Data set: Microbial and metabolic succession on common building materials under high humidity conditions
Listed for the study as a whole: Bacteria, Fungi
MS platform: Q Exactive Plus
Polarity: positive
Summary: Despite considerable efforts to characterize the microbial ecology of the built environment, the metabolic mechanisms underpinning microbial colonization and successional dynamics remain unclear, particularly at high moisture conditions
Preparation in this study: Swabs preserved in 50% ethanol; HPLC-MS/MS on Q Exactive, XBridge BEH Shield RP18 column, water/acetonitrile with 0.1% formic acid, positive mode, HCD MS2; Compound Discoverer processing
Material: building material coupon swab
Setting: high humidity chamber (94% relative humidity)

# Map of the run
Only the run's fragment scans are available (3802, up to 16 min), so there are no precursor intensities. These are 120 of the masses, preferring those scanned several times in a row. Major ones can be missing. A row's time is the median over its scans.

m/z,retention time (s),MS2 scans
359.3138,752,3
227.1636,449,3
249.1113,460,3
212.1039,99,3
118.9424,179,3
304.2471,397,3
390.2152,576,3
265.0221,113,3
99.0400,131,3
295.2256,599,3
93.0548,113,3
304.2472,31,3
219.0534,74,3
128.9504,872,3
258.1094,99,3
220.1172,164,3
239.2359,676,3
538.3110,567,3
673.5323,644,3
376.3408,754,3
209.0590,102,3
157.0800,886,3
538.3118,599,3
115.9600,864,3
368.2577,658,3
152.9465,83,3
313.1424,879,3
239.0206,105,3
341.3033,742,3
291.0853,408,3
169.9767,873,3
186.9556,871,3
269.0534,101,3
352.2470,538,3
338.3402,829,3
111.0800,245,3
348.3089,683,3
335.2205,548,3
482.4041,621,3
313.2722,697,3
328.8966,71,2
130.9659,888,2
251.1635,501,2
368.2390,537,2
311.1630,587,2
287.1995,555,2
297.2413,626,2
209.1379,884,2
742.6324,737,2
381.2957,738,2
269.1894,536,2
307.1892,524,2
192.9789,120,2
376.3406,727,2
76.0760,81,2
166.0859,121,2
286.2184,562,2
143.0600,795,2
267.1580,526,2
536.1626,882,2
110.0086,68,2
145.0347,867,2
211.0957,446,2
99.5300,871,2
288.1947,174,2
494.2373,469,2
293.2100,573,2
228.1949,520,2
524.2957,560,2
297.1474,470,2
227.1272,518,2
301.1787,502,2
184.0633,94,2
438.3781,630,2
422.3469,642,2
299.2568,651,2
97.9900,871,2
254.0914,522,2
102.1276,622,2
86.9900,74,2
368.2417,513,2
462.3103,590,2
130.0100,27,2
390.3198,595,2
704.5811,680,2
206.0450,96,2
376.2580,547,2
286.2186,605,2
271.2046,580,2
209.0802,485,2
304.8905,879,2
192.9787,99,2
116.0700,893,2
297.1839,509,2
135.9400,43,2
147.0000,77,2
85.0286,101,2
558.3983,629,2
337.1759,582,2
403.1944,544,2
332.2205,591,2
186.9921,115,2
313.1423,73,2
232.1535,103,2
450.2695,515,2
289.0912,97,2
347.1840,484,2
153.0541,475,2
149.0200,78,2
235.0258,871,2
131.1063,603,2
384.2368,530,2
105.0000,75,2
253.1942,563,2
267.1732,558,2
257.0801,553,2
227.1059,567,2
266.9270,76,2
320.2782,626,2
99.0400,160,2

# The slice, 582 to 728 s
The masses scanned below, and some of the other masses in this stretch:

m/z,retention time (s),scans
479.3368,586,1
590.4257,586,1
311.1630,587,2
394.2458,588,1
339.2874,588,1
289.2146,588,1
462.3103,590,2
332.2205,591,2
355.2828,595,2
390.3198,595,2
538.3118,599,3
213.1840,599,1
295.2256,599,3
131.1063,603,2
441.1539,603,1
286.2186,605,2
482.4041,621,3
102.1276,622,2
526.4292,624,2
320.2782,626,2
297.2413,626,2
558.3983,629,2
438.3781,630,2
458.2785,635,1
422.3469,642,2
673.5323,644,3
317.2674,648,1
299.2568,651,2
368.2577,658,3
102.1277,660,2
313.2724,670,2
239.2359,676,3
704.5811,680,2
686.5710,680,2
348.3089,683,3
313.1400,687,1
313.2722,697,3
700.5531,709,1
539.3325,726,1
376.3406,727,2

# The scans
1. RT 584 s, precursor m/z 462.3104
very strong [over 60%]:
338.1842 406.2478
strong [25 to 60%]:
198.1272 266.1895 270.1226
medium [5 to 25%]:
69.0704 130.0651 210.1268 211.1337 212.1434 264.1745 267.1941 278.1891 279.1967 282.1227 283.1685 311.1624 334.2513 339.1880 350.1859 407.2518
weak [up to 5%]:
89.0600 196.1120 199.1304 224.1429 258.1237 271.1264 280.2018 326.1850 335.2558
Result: echinulin, C29H39N3O2, [M+H]+, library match (level 2). SMILES C=CC(C)(C)c1[nH]c2c(CC=C(C)C)cc(CC=C(C)C)cc2c1CC1NC(=O)C(C)NC1=O. Belongs to Organic acids and derivatives / Carboxylic acids and derivatives.
Annotated peaks:
  m/z 406.2478 C25H32N3O2+ loss of C4H8
  m/z 350.1859 C21H24N3O2+ loss of C8H16
  m/z 338.1842 C20H24N3O2+ loss of C9H16
  m/z 334.2513 C24H32N+ loss of C5H8N2O2
  m/z 326.1850 C19H24N3O2+ loss of C10H16
  m/z 282.1227 C16H16N3O2+ loss of C13H24
  m/z 279.1967 C20H25N+•
  m/z 278.1891 C20H24N+ loss of C9H16N2O2
  m/z 270.1226 C15H16N3O2+ loss of C14H24
  m/z 266.1895 C19H24N+ loss of C10H16N2O2
  m/z 264.1745 C19H22N+ loss of C10H18N2O2
  m/z 224.1429 C16H18N+
  m/z 212.1434 C15H18N+
  m/z 210.1268 C15H16N+
  m/z 198.1272 C14H16N+
  m/z 196.1120 C14H14N+
  m/z 130.0651 C9H8N+ indolylmethyl (quinolinium)

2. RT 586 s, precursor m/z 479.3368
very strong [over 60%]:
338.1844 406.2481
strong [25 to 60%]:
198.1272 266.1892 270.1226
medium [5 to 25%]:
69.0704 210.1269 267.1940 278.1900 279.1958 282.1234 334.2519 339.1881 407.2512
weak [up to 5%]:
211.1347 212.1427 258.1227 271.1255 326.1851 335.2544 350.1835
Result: Comes out with scan 1, and the two masses fit one molecule, C29H39N3O2, as [M+H]+ there and [M+NH4]+ here. The ion is then C29H43N4O2+.
Annotated peaks:
  m/z 406.2481 C25H32N3O2+ loss of C4H11N
  m/z 350.1835 C21H24N3O2+ loss of C8H19N
  m/z 338.1844 C20H24N3O2+ loss of C9H19N
  m/z 334.2519 C24H32N+ loss of C5H11N3O2
  m/z 282.1234 C16H16N3O2+ loss of C13H27N
  m/z 279.1958 C20H25N+•
  m/z 278.1900 C20H24N+
  m/z 270.1226 C15H16N3O2+
  m/z 266.1892 C19H24N+
  m/z 210.1269 C15H16N+
  m/z 198.1272 C14H16N+
  m/z 69.0704 C5H9+
Chance of each structure for C29H39N3O2 [M+NH4]+:
  echinulin, C=CC(C)(C)c1[nH]c2c(CC=C(C)C)cc(CC=C(C)C)cc2c1CC1N=C(O)C(C)N=C1O: 16%
  other: 84%

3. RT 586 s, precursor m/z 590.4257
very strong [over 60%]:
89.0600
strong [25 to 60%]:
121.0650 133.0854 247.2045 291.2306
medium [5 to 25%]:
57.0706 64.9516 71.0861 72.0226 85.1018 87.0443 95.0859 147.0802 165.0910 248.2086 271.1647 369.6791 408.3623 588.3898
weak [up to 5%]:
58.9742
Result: [M+NH4]+ of C31H56O9; a weak lead is CCCCCCCCCc1ccc(OCCOCCOCCOCCOCCOCCOCCOCCO)cc1 or something close to it. (p = 0.53). Likely class: Phenol ethers.
Annotated peaks:
  m/z 408.3623 C29H46N+
  m/z 291.2306 C19H31O2+
  m/z 247.2045 C17H27O+
  m/z 165.0910 C10H13O2+
  m/z 147.0802 C10H11O+
  m/z 121.0650 C8H9O+
  m/z 95.0859 C7H11+
  m/z 87.0443 C4H7O2+
  m/z 85.1018 C6H13+
  m/z 71.0861 C5H11+
  m/z 57.0706 C4H9+
Chance of each structure for C31H56O9 [M+NH4]+:
  CCCCCCCCCc1ccc(OCCOCCOCCOCCOCCOCCOCCOCCO)cc1: 42%
  CCCCCCC(C)(C)c1ccc(OCCOCCOCCOCCOCCOCCOCCOCCO)cc1: 7%
  CCC(C)CCC(CC)c1ccc(OCCOCCOCCOCCOCCOCCOCCOCCO)cc1: 3%
  other: 48%

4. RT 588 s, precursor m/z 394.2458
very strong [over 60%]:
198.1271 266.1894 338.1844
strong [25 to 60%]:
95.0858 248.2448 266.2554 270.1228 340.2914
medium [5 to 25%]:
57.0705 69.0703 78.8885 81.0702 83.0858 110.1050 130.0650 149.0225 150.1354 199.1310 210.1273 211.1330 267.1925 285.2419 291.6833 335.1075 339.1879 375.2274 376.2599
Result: Likely formula C24H31N3O2 ([M+H]+, ion C24H32N3O2+). (p = 0.94). Likely class: Carboxylic acids and derivatives.
Annotated peaks:
  m/z 338.1844 C20H24N3O2+ loss of C4H8
  m/z 270.1228 C15H16N3O2+ loss of C9H16
  m/z 266.1894 C19H24N+ loss of C5H8N2O2
  m/z 210.1273 C15H16N+ loss of C9H16N2O2
  m/z 198.1271 C14H16N+ loss of C10H16N2O2
  m/z 130.0650 C9H8N+
  m/z 95.0858 C7H11+
  m/z 83.0858 C6H11+
  m/z 81.0702 C6H9+
  m/z 69.0703 C5H9+
  m/z 57.0705 C4H9+
Chance of each structure for C24H31N3O2 [M+H]+:
  tardioxopiperazine A, C=CC(C)(C)c1[nH]c2ccc(CC=C(C)C)cc2c1CC1N=C(O)C(C)N=C1O: 24%
  C=CC(C)(C)c1[nH]c2c(CC=C(C)C)cccc2c1CC1NC(=O)C(C)NC1=O: 20%
  CC(C)=CCC12CC3C(=O)NC(C)C(=O)N3C1(CC=C(C)C)Nc1ccccc12: 5%
  CC(C)=CCN1c2ccccc2C2(CC=C(C)C)CC3C(=O)NC(C)C(=O)N3C12: 4%
  other: 47%

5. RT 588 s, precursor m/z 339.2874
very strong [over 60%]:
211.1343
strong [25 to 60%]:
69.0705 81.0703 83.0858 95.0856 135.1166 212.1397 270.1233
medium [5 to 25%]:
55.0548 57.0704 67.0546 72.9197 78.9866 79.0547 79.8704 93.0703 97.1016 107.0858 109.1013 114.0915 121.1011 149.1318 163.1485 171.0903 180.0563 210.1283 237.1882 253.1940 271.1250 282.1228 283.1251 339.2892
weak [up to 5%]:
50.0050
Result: Best ion formula, uncertain: C21H39O3+. A better scan would help confirm this. (p = 0.82).
Annotated peaks:
  m/z 339.2892 C21H39O3+ precursor
  m/z 163.1485 C12H19+ loss of C9H20O3
  m/z 149.1318 C11H17+ loss of C10H22O3
  m/z 135.1166 C10H15+
  m/z 121.1011 C9H13+
  m/z 109.1013 C8H13+
  m/z 107.0858 C8H11+
  m/z 97.1016 C7H13+
  m/z 95.0856 C7H11+
  m/z 93.0703 C7H9+
  m/z 83.0858 C6H11+
  m/z 81.0703 C6H9+
  m/z 79.0547 C6H7+
  m/z 69.0705 C5H9+
  m/z 67.0546 C5H7+
  m/z 57.0704 C4H9+
  m/z 55.0548 C4H7+
Chance of each structure for C21H38O3 [M+H]+:
  Glycidyl oleate, CCCCCCCCC=CCCCCCCCC(=O)OCC1CO1: 5%
  5-heptadec-8-enyl-3-hydroxyoxolan-2-one, CCCCCCCCC=CCCCCCCCC1CC(O)C(=O)O1: 3%
  other: 92%

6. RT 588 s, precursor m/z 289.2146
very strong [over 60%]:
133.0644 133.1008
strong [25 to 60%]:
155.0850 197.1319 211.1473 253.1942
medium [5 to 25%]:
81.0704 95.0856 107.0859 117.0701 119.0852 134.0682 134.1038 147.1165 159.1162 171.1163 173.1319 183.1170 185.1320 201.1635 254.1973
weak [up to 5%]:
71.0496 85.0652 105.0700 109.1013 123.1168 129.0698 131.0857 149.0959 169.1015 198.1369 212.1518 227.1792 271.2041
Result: Likely formula C19H28O2 ([M+H]+, ion C19H29O2+). (p = 0.88).
Annotated peaks:
  m/z 253.1942 C19H25+ loss of 2 H2O
  m/z 227.1792 C17H23+ loss of C2H6O2
  m/z 211.1473 C16H19+
  m/z 201.1635 C15H21+ loss of C4H8O2
  m/z 185.1320 C14H17+ loss of C5H12O2
  m/z 173.1319 C13H17+ loss of C6H12O2
  m/z 171.1163 C13H15+ loss of C6H14O2
  m/z 159.1162 C12H15+ loss of C7H14O2
  m/z 155.0850 C12H11+
  m/z 147.1165 C11H15+ loss of C8H14O2
  m/z 133.1008 C10H13+ loss of C9H16O2
  m/z 133.0644 C9H9O+ loss of C10H20O
  m/z 119.0852 C9H11+ loss of C10H18O2
  m/z 117.0701 C9H9+ loss of C10H20O2
  m/z 109.1013 C8H13+ loss of C11H16O2
  m/z 107.0859 C8H11+ loss of C11H18O2
  m/z 95.0856 C7H11+ loss of C12H18O2
  m/z 85.0652 C5H9O+
  m/z 81.0704 C6H9+

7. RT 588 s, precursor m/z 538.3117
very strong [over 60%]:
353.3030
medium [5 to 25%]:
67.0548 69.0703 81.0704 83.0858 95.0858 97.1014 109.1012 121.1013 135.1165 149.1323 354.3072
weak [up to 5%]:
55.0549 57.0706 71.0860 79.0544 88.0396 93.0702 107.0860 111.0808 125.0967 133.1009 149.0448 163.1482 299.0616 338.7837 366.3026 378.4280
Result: Ion formula C25H49NO9P+; adduct and structure open. (p = 0.97). Likely class: Glycerophospholipids.
Annotated peaks:
  m/z 353.3030 C22H41O3+ loss of C3H8NO6P
  m/z 149.1323 C11H17+
  m/z 135.1165 C10H15+
  m/z 121.1013 C9H13+
  m/z 109.1012 C8H13+
  m/z 97.1014 C7H13+
  m/z 95.0858 C7H11+
  m/z 83.0858 C6H11+
  m/z 81.0704 C6H9+
  m/z 69.0703 C5H9+
  m/z 67.0548 C5H7+

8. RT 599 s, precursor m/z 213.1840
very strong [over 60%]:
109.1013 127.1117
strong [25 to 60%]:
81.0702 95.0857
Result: Likely formula C13H24O2 ([M+H]+, ion C13H25O2+). (p = 0.85).
Annotated peaks:
  m/z 127.1117 C8H15O+ loss of C5H10O
  m/z 109.1013 C8H13+ loss of C5H12O2
  m/z 95.0857 C7H11+ loss of C6H14O2
  m/z 81.0702 C6H9+ loss of C7H16O2

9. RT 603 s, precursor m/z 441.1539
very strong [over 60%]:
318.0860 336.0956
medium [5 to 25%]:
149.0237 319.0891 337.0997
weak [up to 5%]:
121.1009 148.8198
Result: Likely formula C25H20N4O4 ([M+H]+, ion C25H21N4O4+). (p = 0.77).
Annotated peaks:
  m/z 336.0956 C18H14N3O4+ loss of C7H7N
  m/z 318.0860 C18H12N3O3+ loss of C7H9NO
  m/z 149.0237 C8H5O3+
  m/z 121.1009 C9H13+
Chance of each structure for C25H20N4O4 [M+H]+:
  COc1ccccc1NC(=O)c1cc2ccccc2c(N=Nc2ccc(C(N)=O)cc2)c1O: 35%
  other: 65%

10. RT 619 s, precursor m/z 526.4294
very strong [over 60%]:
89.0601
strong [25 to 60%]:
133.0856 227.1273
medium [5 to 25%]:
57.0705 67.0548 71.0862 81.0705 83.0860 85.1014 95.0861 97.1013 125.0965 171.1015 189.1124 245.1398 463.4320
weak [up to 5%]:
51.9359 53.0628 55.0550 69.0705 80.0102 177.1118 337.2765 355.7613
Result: Likely formula C27H56O8 ([M+NH4]+, ion C27H60NO8+). (p = 0.92). Likely class: Organooxygen compounds.
Annotated peaks:
  m/z 227.1273 C12H19O4+
  m/z 189.1124 C9H17O4+
  m/z 171.1015 C9H15O3+
  m/z 125.0965 C8H13O+
  m/z 97.1013 C7H13+
  m/z 95.0861 C7H11+
  m/z 85.1014 C6H13+
  m/z 83.0860 C6H11+
  m/z 81.0705 C6H9+
  m/z 71.0862 C5H11+
  m/z 67.0548 C5H7+
  m/z 57.0705 C4H9+

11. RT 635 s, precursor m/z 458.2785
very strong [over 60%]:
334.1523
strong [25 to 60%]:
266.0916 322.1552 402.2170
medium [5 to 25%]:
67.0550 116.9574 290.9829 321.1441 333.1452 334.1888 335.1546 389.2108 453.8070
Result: Likely formula C29H35N3O2 ([M+H]+, ion C29H36N3O2+). (p = 0.94). Likely class: Indoles and derivatives.
Annotated peaks:
  m/z 402.2170 C25H28N3O2+ loss of C4H8
  m/z 334.1888 C21H24N3O+ loss of C8H12O
  m/z 334.1523 C20H20N3O2+ loss of C9H16
  m/z 322.1552 C19H20N3O2+ loss of C10H16
  m/z 266.0916 C15H12N3O2+ loss of C14H24
  m/z 67.0550 C5H7+
Chance of each structure for C29H35N3O2 [M+H]+:
  C=CC(C)(C)c1[nH]c2c(CC=C(C)C)cc(CC=C(C)C)cc2c1C=c1nc(O)c(=C)[nH]c1=O: 9%
  C=CC(C)(C)c1[nH]c2ccc(CC=C(C)C)c(CC=C(C)C)c2c1C=c1nc(O)c(=C)[nH]c1=O: 3%
  other: 88%

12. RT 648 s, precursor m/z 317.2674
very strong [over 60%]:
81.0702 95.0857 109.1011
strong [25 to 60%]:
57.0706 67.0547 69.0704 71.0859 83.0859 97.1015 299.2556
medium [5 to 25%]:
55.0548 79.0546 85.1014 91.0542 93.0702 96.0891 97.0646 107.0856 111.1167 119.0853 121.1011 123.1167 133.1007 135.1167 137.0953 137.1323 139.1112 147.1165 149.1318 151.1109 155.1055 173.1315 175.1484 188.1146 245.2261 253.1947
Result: Ion formula C18H37O4+; adduct and structure open. This ion alone may not settle the call. (p = 0.96).
Annotated peaks:
  m/z 299.2556 C18H35O3+ loss of H2O
  m/z 245.2261 C18H29+
  m/z 173.1315 C13H17+
  m/z 155.1055 C9H15O2+
  m/z 151.1109 C10H15O+
  m/z 149.1318 C11H17+
  m/z 147.1165 C11H15+
  m/z 139.1112 C9H15O+
  m/z 137.1323 C10H17+
  m/z 137.0953 C9H13O+
  m/z 135.1167 C10H15+
  m/z 133.1007 C10H13+
  m/z 123.1167 C9H15+
  m/z 121.1011 C9H13+
  m/z 119.0853 C9H11+
  m/z 111.1167 C8H15+
  m/z 109.1011 C8H13+
  m/z 107.0856 C8H11+
  m/z 97.1015 C7H13+
  m/z 97.0646 C6H9O+
  m/z 95.0857 C7H11+
  m/z 93.0702 C7H9+
  m/z 91.0542 C7H7+
  m/z 85.1014 C6H13+
  m/z 83.0859 C6H11+
  m/z 81.0702 C6H9+
  m/z 79.0546 C6H7+
  m/z 71.0859 C5H11+
  m/z 69.0704 C5H9+
  m/z 67.0547 C5H7+
  m/z 57.0706 C4H9+
  m/z 55.0548 C4H7+

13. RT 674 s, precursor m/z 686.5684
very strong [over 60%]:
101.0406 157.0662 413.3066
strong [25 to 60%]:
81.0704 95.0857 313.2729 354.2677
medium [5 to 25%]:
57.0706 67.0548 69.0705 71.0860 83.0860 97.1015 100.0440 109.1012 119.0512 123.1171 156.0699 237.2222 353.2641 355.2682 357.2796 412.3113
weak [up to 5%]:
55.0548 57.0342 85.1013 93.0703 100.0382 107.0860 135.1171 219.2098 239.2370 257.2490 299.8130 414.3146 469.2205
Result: Low-mass fragments fit 123.1171 C9H15+, 109.1012 C8H13+, 97.1015 C7H13+, 95.0857 C7H11+, 83.0860 C6H11+, 81.0704 C6H9+, 71.0860 C5H11+, 69.0705 C5H9+, 67.0548 C5H7+, 57.0706 C4H9+.

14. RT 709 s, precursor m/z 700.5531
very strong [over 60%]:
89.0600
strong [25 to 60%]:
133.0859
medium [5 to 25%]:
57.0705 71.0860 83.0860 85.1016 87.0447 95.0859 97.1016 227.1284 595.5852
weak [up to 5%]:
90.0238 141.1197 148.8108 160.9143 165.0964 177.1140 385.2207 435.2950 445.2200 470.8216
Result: Likely formula C36H74O11 ([M+NH4]+, ion C36H78NO11+). (p = 0.95). Likely class: Organooxygen compounds.
Annotated peaks:
  m/z 385.2207 C20H33O7+
  m/z 227.1284 C12H19O4+
  m/z 133.0859 C6H13O3+
  m/z 97.1016 C7H13+
  m/z 95.0859 C7H11+
  m/z 89.0600 C4H9O2+
  m/z 87.0447 C4H7O2+
  m/z 85.1016 C6H13+
  m/z 83.0860 C6H11+
  m/z 71.0860 C5H11+
  m/z 57.0705 C4H9+
Chance of each structure for C36H74O11 [M+NH4]+:
  CCCCCCCCCCCCCCCCOCCOCCOCCOCCOCCOCCOCCOCCOCCOCCO: 51%
  other: 49%

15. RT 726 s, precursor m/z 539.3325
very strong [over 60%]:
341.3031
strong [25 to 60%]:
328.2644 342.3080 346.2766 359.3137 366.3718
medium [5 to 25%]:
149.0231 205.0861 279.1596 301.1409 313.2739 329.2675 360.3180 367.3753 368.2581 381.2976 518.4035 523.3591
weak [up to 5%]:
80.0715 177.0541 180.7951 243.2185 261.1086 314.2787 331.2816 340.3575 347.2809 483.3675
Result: Best ion formula, uncertain: C28H52KO7+.
Annotated peaks:
  m/z 483.3675 C28H51O6+ loss of HKO
  m/z 381.2976 C23H41O4+ loss of C5H11KO3
  m/z 359.3137 C21H43O4+ loss of C7H9KO3
  m/z 341.3031 C21H41O3+ loss of C7H11KO4
  m/z 313.2739 C19H37O3+
  m/z 301.1409 C13H26KO5+
  m/z 279.1596 C16H23O4+
  m/z 205.0861 C12H13O3+
  m/z 149.0231 C8H5O3+

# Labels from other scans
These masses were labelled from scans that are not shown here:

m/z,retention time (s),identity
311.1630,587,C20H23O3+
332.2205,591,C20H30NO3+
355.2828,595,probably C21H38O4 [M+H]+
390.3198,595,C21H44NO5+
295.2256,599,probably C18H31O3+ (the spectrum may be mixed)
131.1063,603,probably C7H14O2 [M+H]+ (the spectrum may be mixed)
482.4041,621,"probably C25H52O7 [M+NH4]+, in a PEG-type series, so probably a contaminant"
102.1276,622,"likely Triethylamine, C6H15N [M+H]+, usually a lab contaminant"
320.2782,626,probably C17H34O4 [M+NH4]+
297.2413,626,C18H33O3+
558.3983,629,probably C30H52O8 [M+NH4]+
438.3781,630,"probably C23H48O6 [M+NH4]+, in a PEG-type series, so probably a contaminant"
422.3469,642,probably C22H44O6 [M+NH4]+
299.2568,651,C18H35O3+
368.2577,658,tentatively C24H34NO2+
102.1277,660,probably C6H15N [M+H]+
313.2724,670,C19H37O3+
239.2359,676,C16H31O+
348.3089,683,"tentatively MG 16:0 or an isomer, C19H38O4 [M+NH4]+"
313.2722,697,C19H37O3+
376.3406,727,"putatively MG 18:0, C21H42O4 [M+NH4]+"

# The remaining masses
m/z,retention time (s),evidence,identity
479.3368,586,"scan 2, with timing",probably [M+NH4]+ of the molecule that gives 462.3103 (putatively echinulin)
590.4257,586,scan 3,"tentatively CCCCCCCCCc1ccc(OCCOCCOCCOCCOCCOCCOCCOCCO)cc1 or an isomer, C31H56O9 [M+NH4]+, usually a lab contaminant"
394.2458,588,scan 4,probably C24H31N3O2 [M+H]+
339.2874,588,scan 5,tentatively C21H39O3+
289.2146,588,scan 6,probably C19H28O2 [M+H]+
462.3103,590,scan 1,"putatively echinulin, C29H39N3O2 [M+H]+"
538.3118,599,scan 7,C25H49NO9P+
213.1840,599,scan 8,probably C13H24O2 [M+H]+
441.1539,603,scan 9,probably C25H20N4O4 [M+H]+
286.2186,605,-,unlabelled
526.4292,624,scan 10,"probably C27H56O8 [M+NH4]+, in a PEG-type series, so probably a contaminant"
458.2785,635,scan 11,probably C29H35N3O2 [M+H]+
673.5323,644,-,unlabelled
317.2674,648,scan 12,probably C18H37O4+
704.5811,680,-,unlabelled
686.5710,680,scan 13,unlabelled
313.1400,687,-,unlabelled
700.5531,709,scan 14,probably C36H74O11 [M+NH4]+
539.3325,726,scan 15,tentatively C28H52KO7+

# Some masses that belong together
- At 590 s, 2 masses probably come from one molecule, putatively echinulin (C29H39N3O2): 462.3103 [M+H]+ and 479.3368 [M+NH4]+.